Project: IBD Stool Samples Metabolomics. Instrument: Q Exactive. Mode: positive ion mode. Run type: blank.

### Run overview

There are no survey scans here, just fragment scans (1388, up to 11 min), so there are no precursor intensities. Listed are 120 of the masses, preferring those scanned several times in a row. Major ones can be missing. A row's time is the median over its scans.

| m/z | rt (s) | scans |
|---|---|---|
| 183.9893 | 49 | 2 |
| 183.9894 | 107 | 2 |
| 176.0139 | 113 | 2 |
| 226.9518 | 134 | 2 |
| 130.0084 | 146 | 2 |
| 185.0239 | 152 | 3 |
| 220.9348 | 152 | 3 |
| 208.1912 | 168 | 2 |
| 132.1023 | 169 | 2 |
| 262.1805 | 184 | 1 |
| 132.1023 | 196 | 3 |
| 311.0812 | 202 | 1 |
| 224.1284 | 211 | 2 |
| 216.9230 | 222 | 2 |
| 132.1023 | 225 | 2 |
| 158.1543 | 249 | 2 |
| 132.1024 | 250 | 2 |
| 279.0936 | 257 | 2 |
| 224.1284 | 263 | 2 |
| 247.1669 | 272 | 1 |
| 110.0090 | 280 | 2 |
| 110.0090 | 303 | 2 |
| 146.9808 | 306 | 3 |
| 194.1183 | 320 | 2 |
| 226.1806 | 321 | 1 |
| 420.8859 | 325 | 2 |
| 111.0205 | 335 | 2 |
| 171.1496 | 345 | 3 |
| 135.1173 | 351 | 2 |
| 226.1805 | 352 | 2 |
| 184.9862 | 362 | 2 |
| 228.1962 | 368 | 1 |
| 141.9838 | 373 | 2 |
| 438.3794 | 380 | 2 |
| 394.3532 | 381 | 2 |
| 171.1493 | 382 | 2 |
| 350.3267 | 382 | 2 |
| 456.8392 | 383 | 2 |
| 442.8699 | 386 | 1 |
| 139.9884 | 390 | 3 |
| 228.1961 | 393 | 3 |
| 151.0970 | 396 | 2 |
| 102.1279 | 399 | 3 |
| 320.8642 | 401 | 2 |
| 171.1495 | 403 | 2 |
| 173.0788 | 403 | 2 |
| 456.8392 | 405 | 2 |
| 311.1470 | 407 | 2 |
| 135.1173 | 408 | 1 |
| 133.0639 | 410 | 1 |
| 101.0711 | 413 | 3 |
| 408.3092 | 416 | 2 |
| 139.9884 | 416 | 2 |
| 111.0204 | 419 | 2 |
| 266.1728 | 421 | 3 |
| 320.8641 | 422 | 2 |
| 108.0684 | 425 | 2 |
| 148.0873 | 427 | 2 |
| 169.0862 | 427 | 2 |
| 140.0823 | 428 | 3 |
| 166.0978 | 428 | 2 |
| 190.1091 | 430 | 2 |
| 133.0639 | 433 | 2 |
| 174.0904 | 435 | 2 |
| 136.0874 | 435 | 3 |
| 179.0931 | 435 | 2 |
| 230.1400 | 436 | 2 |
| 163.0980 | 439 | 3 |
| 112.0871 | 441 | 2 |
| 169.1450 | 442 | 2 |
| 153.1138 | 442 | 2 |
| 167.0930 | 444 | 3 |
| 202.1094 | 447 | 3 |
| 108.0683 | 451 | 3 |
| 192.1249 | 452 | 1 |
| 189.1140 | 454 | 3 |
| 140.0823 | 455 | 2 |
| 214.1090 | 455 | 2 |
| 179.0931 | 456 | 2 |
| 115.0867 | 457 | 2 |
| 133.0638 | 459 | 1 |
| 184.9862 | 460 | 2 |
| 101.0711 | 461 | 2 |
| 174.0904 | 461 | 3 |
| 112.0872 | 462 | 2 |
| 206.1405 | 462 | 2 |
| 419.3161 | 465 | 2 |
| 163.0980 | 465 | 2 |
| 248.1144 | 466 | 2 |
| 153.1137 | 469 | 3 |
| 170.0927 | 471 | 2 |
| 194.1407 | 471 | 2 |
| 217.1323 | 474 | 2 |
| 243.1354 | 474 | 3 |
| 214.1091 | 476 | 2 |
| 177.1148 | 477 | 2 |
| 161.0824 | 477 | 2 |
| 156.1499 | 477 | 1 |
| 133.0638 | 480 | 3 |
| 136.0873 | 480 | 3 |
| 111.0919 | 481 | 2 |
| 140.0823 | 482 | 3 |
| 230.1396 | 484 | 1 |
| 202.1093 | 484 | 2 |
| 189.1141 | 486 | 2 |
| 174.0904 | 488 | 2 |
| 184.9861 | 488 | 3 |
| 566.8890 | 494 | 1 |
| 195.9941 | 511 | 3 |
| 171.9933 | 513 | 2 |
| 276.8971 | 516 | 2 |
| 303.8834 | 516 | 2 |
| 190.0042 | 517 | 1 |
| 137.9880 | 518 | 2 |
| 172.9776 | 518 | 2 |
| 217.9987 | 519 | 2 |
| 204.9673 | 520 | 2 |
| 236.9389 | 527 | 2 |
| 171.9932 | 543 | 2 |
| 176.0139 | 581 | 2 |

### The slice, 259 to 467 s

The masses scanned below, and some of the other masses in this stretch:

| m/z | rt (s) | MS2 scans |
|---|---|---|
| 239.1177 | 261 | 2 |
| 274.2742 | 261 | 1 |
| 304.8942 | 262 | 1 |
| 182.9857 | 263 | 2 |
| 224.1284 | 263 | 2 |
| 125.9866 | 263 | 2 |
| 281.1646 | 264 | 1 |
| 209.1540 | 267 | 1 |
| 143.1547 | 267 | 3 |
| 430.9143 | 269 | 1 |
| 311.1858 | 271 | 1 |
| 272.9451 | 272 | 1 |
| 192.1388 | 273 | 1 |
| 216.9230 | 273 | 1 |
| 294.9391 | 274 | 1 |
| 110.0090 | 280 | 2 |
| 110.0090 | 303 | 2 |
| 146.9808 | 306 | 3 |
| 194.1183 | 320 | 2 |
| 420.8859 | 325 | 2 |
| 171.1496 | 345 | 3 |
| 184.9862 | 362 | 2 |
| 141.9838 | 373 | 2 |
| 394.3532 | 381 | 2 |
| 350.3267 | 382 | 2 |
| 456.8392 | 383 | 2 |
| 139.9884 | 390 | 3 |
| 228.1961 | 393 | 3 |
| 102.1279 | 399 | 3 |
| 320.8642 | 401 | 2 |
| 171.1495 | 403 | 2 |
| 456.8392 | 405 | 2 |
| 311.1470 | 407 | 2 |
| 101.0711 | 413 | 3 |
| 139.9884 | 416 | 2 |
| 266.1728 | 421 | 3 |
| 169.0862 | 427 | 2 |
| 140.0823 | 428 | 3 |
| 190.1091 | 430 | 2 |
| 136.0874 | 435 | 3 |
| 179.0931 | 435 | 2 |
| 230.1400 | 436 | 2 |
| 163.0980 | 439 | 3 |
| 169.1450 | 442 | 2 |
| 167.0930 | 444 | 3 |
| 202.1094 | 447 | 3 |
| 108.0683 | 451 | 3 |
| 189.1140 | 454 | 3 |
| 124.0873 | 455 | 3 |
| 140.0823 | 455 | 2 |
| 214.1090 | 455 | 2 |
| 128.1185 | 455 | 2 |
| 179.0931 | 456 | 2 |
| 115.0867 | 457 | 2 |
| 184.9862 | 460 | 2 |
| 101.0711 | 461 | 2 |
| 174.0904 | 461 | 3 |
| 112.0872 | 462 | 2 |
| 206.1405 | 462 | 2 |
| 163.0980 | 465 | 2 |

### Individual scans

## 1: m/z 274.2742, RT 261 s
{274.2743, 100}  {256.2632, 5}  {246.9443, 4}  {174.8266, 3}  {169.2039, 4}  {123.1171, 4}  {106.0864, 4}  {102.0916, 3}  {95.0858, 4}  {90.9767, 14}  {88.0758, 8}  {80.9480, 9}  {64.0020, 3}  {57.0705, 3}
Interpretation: Composition C16H36NO2+; not identified further.

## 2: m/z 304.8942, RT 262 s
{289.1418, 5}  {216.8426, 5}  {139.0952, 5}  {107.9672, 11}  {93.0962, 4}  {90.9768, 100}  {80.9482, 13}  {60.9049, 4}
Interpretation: Likely inorganic or metal-containing ion. A better scan would help confirm this.

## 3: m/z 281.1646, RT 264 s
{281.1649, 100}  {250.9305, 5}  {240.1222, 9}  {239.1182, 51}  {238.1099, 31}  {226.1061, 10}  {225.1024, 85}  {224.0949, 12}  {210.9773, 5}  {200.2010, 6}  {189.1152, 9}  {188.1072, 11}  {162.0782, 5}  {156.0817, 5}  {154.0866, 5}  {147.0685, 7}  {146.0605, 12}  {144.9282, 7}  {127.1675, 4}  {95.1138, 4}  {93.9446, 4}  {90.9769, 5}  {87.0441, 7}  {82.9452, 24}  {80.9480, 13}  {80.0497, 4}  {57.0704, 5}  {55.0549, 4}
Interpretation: Best ion formula, uncertain: C18H21N2O+.
Peaks:
281.1649 C18H21N2O+ (precursor)
239.1182 C15H15N2O+ (C3H6 lost)
238.1099 C15H14N2O+•
225.1024 C14H13N2O+ (C4H8 lost)
224.0949 C14H12N2O+•
189.1152 C12H15NO+•
188.1072 C12H14NO+ (C6H7N lost)
156.0817 C11H10N+
146.0605 C9H8NO+
80.0497 C5H6N+
57.0704 C4H9+
55.0549 C4H7+

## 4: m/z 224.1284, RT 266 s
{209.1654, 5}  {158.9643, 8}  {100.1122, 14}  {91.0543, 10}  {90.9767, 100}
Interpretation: Fragments with one fitting formula: 100.1122 C6H14N+, 91.0543 C7H7+. Formula: undetermined. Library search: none.

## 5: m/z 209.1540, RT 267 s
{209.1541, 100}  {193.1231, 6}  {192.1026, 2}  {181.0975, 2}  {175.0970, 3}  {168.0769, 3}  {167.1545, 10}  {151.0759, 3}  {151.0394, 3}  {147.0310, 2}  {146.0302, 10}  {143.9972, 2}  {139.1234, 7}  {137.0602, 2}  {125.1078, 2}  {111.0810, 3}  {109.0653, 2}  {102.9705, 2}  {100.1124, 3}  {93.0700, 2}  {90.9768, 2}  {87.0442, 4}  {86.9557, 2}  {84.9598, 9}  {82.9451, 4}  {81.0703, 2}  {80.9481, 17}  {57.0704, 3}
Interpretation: Best ion formula, uncertain: C13H21O2+. A better scan would help confirm this.

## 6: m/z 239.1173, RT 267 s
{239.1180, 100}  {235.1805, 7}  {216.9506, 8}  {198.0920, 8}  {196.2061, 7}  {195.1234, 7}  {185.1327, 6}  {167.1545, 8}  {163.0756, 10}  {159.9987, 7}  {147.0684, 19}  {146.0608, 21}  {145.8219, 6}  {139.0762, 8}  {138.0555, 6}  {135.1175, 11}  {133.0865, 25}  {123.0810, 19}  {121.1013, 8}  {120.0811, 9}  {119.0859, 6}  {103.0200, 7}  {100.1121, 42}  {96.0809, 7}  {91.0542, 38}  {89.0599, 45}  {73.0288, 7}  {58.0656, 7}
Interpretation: Best ion formula, uncertain: C15H15N2O+. A better scan would help confirm this.

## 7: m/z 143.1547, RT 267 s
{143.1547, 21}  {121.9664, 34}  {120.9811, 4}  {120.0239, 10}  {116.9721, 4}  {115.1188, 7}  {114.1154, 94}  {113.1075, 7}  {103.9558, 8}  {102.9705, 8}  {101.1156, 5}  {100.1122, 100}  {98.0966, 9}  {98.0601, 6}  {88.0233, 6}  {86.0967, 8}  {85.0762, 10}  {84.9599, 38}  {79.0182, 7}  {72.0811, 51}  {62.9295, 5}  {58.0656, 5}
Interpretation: Best ion formula, uncertain: C8H19N2+.
Peaks:
143.1547 C8H19N2+ (precursor)
113.1075 C6H13N2+ (C2H6 lost)
100.1122 C6H14N+ (C2H5N lost)
98.0966 C6H12N+ (C2H7N lost)
86.0967 C5H12N+ (C3H7N lost)
85.0762 C4H9N2+ (C4H10 lost)
72.0811 C4H10N+ (C4H9N lost)
58.0656 C3H8N+ (C5H11N lost)

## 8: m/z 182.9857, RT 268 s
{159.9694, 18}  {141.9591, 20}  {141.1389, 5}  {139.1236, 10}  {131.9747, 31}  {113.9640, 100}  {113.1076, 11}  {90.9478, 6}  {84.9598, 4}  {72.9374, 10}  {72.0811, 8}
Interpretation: Likely inorganic or metal-containing ion.

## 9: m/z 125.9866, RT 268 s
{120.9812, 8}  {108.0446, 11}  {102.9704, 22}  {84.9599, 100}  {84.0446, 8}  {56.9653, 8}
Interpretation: Probably not a sample metabolite as such: calcium adduct ion, CaC3H4NO2+.

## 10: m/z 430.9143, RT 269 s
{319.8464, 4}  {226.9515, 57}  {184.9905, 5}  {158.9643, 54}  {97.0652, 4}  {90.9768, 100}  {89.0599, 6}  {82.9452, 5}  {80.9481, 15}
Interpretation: Likely salt cluster ion.

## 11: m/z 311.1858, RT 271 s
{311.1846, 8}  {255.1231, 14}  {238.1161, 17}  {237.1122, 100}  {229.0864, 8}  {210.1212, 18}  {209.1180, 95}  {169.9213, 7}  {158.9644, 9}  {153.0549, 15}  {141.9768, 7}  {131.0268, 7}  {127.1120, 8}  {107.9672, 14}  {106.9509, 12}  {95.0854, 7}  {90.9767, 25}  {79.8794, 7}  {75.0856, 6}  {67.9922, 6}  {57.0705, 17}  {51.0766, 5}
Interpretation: Ion C17H27O5+, likely [M+H]+ of C17H26O5; structure open. A better scan would help confirm this.
Peaks:
311.1846 C17H27O5+ (precursor)
255.1231 C13H19O5+ (C4H8 lost)
237.1122 C13H17O4+ (C4H10O lost)
209.1180 C12H17O3+
153.0549 C8H9O3+
127.1120 C8H15O+
95.0854 C7H11+
57.0705 C4H9+

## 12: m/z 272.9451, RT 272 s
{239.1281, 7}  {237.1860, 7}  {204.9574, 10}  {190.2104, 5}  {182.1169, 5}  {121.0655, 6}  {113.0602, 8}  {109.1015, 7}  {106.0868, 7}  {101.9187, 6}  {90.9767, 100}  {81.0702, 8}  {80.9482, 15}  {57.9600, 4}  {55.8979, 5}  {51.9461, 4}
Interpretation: Likely inorganic or metal-containing ion.

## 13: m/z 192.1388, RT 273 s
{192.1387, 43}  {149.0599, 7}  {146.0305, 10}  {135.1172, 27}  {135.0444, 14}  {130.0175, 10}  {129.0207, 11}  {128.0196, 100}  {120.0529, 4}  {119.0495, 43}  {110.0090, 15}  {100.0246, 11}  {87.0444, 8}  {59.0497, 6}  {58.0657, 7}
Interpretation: Best ion formula, uncertain: C12H18NO+. Some main peaks are unassigned, so the spectrum may be mixed.

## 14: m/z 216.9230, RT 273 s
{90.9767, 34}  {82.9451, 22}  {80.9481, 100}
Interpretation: Probably not a sample metabolite as such: salt cluster ion, C2O2ClF3Na3+.

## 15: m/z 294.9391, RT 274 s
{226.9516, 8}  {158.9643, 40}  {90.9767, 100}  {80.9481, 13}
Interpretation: Likely salt cluster ion.

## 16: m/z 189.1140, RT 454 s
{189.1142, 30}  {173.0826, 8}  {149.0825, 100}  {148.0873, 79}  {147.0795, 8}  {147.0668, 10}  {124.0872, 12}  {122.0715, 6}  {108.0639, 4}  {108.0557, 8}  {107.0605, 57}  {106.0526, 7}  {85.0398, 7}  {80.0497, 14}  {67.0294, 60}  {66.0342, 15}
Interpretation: Composition C10H13N4+; not identified further.
Peaks:
189.1142 C10H13N4+ (precursor)
173.0826 C9H9N4+ (CH4 lost)
149.0825 C7H9N4+ (C3H4 lost)
148.0873 C8H10N3+ (C2H3N lost)
147.0668 C7H7N4+ (C3H6 lost)
124.0872 C6H10N3+ (C4H3N lost)
122.0715 C6H8N3+ (C4H5N lost)
108.0557 C5H6N3+ (C5H7N lost)
107.0605 C6H7N2+ (C4H6N2 lost)
80.0497 C5H6N+
67.0294 C3H3N2+
66.0342 C4H4N+

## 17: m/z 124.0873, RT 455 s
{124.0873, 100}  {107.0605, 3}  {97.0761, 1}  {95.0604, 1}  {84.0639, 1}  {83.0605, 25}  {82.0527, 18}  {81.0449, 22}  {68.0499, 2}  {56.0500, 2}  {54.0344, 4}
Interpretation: Composition C6H10N3+; not identified further.
Peaks:
124.0873 C6H10N3+ (precursor)
107.0605 C6H7N2+ (NH3 lost)
97.0761 C5H9N2+ (HCN lost)
95.0604 C5H7N2+ (CH3N lost)
83.0605 C4H7N2+ (C2H3N lost)
81.0449 C4H5N2+ (C2H5N lost)
68.0499 C4H6N+ (C2H4N2 lost)
56.0500 C3H6N+ (C3H4N2 lost)
54.0344 C3H4N+ (C3H6N2 lost)

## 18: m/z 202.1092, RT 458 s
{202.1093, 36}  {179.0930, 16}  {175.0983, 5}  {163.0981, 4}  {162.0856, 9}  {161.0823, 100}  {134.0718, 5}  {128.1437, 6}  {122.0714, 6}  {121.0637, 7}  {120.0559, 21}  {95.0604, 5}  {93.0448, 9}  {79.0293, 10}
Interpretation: Composition C10H12N5+; not identified further.
Peaks:
202.1093 C10H12N5+ (precursor)
175.0983 C9H11N4+ (HCN lost)
163.0981 C8H11N4+ (C2HN lost)
161.0823 C8H9N4+ (C2H3N lost)
134.0718 C7H8N3+ (C3H4N2 lost)
122.0714 C6H8N3+ (C4H4N2 lost)
120.0559 C6H6N3+ (C4H6N2 lost)
95.0604 C5H7N2+
93.0448 C5H5N2+
79.0293 C4H3N2+

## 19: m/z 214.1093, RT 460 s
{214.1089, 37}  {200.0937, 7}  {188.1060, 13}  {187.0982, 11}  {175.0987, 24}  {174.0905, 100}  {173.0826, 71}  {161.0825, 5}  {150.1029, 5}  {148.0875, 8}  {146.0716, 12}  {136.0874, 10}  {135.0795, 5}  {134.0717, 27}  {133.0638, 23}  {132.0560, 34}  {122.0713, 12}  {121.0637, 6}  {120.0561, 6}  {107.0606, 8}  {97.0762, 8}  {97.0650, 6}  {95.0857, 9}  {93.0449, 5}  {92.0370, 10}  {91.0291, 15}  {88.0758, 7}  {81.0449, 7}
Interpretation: Composition C11H12N5+; not identified further.
Peaks:
214.1089 C11H12N5+ (precursor)
200.0937 C10H10N5+ (CH2 lost)
188.1060 C10H12N4+•
187.0982 C10H11N4+ (HCN lost)
175.0987 C9H11N4+ (C2HN lost)
174.0905 C9H10N4+•
173.0826 C9H9N4+ (C2H3N lost)
161.0825 C8H9N4+ (C3H3N lost)
148.0875 C8H10N3+ (C3H2N2 lost)
146.0716 C8H8N3+ (C3H4N2 lost)
136.0874 C7H10N3+ (C4H2N2 lost)
134.0717 C7H8N3+ (C4H4N2 lost)
133.0638 C7H7N3+•
132.0560 C7H6N3+ (C4H6N2 lost)
122.0713 C6H8N3+ (C5H4N2 lost)
120.0561 C6H6N3+ (C5H6N2 lost)
107.0606 C6H7N2+
97.0762 C5H9N2+
93.0449 C5H5N2+
91.0291 C5H3N2+
81.0449 C4H5N2+

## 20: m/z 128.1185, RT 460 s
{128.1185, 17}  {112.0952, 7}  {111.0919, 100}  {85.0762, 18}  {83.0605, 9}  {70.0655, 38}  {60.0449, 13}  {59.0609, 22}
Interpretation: Composition C6H14N3+; not identified further.
Peaks:
128.1185 C6H14N3+ (precursor)
111.0919 C6H11N2+ (NH3 lost)
85.0762 C4H9N2+ (C2H5N lost)
83.0605 C4H7N2+ (C2H7N lost)
70.0655 C4H8N+ (C2H6N2 lost)
59.0609 C2H7N2+ (C4H7N lost)
Candidates for C6H13N3 [M+H]+, with the chance of each:
2-(2-methyl-4,5-dihydroimidazol-1-yl)ethanamine, CC1=NCCN1CCN 10%
not listed 90%

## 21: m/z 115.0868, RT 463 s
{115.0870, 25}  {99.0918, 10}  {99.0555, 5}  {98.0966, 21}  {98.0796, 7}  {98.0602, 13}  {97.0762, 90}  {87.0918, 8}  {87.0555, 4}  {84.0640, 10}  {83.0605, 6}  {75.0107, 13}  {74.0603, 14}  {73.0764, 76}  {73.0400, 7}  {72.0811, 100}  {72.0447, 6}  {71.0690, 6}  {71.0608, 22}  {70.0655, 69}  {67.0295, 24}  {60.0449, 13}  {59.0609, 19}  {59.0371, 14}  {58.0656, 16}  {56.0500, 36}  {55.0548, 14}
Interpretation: Ion C5H11N2O+, likely [M+H]+ of C5H10N2O; structure open.
Peaks:
115.0870 C5H11N2O+ (precursor)
99.0555 C4H7N2O+ (CH4 lost)
98.0602 C5H8NO+ (NH3 lost)
97.0762 C5H9N2+ (H2O lost)
87.0918 C4H11N2+ (CO lost)
87.0555 C3H7N2O+ (C2H4 lost)
83.0605 C4H7N2+ (CH4O lost)
74.0603 C3H8NO+ (C2H3N lost)
73.0764 C3H9N2+ (C2H2O lost)
73.0400 C2H5N2O+ (C3H6 lost)
72.0811 C4H10N+ (HNCO lost)
72.0447 C3H6NO+ (C2H5N lost)
71.0608 C3H7N2+ (C2H4O lost)
70.0655 C4H8N+ (CH3NO lost)
67.0295 C3H3N2+
60.0449 C2H6NO+ (C3H5N lost)
59.0609 C2H7N2+ (C3H4O lost)
58.0656 C3H8N+ (C2H3NO lost)
56.0500 C3H6N+ (C2H5NO lost)
55.0548 C4H7+ (CH4N2O lost)

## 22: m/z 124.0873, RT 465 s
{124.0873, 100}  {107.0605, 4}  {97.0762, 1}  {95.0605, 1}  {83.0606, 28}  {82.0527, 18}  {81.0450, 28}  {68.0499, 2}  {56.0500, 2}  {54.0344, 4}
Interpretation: Composition C6H10N3+; not identified further.
Peaks:
124.0873 C6H10N3+ (precursor)
107.0605 C6H7N2+ (NH3 lost)
97.0762 C5H9N2+ (HCN lost)
95.0605 C5H7N2+ (CH3N lost)
83.0606 C4H7N2+ (C2H3N lost)
81.0450 C4H5N2+ (C2H5N lost)
68.0499 C4H6N+ (C2H4N2 lost)
56.0500 C3H6N+ (C3H4N2 lost)
54.0344 C3H4N+ (C3H6N2 lost)

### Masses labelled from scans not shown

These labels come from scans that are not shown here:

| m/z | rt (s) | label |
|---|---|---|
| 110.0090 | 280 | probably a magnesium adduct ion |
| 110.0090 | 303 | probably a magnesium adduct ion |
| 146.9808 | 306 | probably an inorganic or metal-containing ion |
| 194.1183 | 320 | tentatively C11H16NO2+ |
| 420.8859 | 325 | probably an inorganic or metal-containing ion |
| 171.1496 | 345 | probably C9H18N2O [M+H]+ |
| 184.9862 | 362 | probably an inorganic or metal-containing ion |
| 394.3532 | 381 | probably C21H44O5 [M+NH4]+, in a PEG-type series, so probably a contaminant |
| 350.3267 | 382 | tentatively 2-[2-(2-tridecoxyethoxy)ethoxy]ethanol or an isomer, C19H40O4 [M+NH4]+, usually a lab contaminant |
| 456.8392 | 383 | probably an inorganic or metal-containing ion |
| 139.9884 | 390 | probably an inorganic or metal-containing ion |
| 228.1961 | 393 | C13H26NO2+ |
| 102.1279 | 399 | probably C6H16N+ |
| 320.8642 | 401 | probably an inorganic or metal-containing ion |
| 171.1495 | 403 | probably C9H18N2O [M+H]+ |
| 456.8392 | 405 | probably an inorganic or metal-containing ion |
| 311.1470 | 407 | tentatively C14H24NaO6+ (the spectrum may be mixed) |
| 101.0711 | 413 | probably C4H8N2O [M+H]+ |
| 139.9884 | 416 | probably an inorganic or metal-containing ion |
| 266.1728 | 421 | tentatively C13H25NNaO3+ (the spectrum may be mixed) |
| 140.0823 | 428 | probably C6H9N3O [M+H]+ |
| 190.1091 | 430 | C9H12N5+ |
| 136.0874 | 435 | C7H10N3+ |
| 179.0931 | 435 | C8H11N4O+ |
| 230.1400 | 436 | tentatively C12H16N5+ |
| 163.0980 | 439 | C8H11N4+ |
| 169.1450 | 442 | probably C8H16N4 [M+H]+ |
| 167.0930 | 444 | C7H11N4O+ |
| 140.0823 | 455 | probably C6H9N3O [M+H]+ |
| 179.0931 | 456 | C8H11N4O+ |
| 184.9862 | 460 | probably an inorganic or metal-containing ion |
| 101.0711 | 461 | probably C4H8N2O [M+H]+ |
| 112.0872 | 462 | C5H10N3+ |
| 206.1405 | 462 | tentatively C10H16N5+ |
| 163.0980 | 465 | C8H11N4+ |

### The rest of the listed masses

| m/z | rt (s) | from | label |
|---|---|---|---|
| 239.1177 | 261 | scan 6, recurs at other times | tentatively C15H15N2O+ (perhaps background, or a peak's tail) |
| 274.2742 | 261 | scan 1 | probably C16H36NO2+ |
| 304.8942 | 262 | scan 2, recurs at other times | probably an inorganic or metal-containing ion (perhaps background, or a peak's tail) |
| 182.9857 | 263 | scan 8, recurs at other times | probably an inorganic or metal-containing ion (perhaps background, or a peak's tail) |
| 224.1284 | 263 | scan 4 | no label |
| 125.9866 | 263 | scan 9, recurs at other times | probably a calcium adduct ion (perhaps background, or a peak's tail) |
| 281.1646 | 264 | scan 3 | tentatively C18H21N2O+ |
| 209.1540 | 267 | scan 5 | tentatively C13H21O2+ |
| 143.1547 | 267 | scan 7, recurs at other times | tentatively C8H19N2+ (perhaps background, or a peak's tail) |
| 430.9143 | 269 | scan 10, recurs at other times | probably a salt cluster ion (perhaps background, or a peak's tail) |
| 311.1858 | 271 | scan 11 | probably C17H26O5 [M+H]+ |
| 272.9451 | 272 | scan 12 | probably an inorganic or metal-containing ion |
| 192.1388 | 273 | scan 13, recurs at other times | tentatively C12H18NO+ (the spectrum may be mixed) (perhaps background, or a peak's tail) |
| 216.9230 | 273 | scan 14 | probably a salt cluster ion |
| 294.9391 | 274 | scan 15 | probably a salt cluster ion |
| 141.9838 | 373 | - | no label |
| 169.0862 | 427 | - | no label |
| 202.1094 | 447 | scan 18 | C10H12N5+ |
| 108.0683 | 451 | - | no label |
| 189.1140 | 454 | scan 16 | C10H13N4+ |
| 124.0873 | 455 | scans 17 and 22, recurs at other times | C6H10N3+ (perhaps background, or a peak's tail) |
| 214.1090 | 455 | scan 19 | C11H12N5+ |
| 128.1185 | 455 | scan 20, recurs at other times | C6H14N3+ (perhaps background, or a peak's tail) |
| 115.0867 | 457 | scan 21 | probably C5H10N2O [M+H]+ |
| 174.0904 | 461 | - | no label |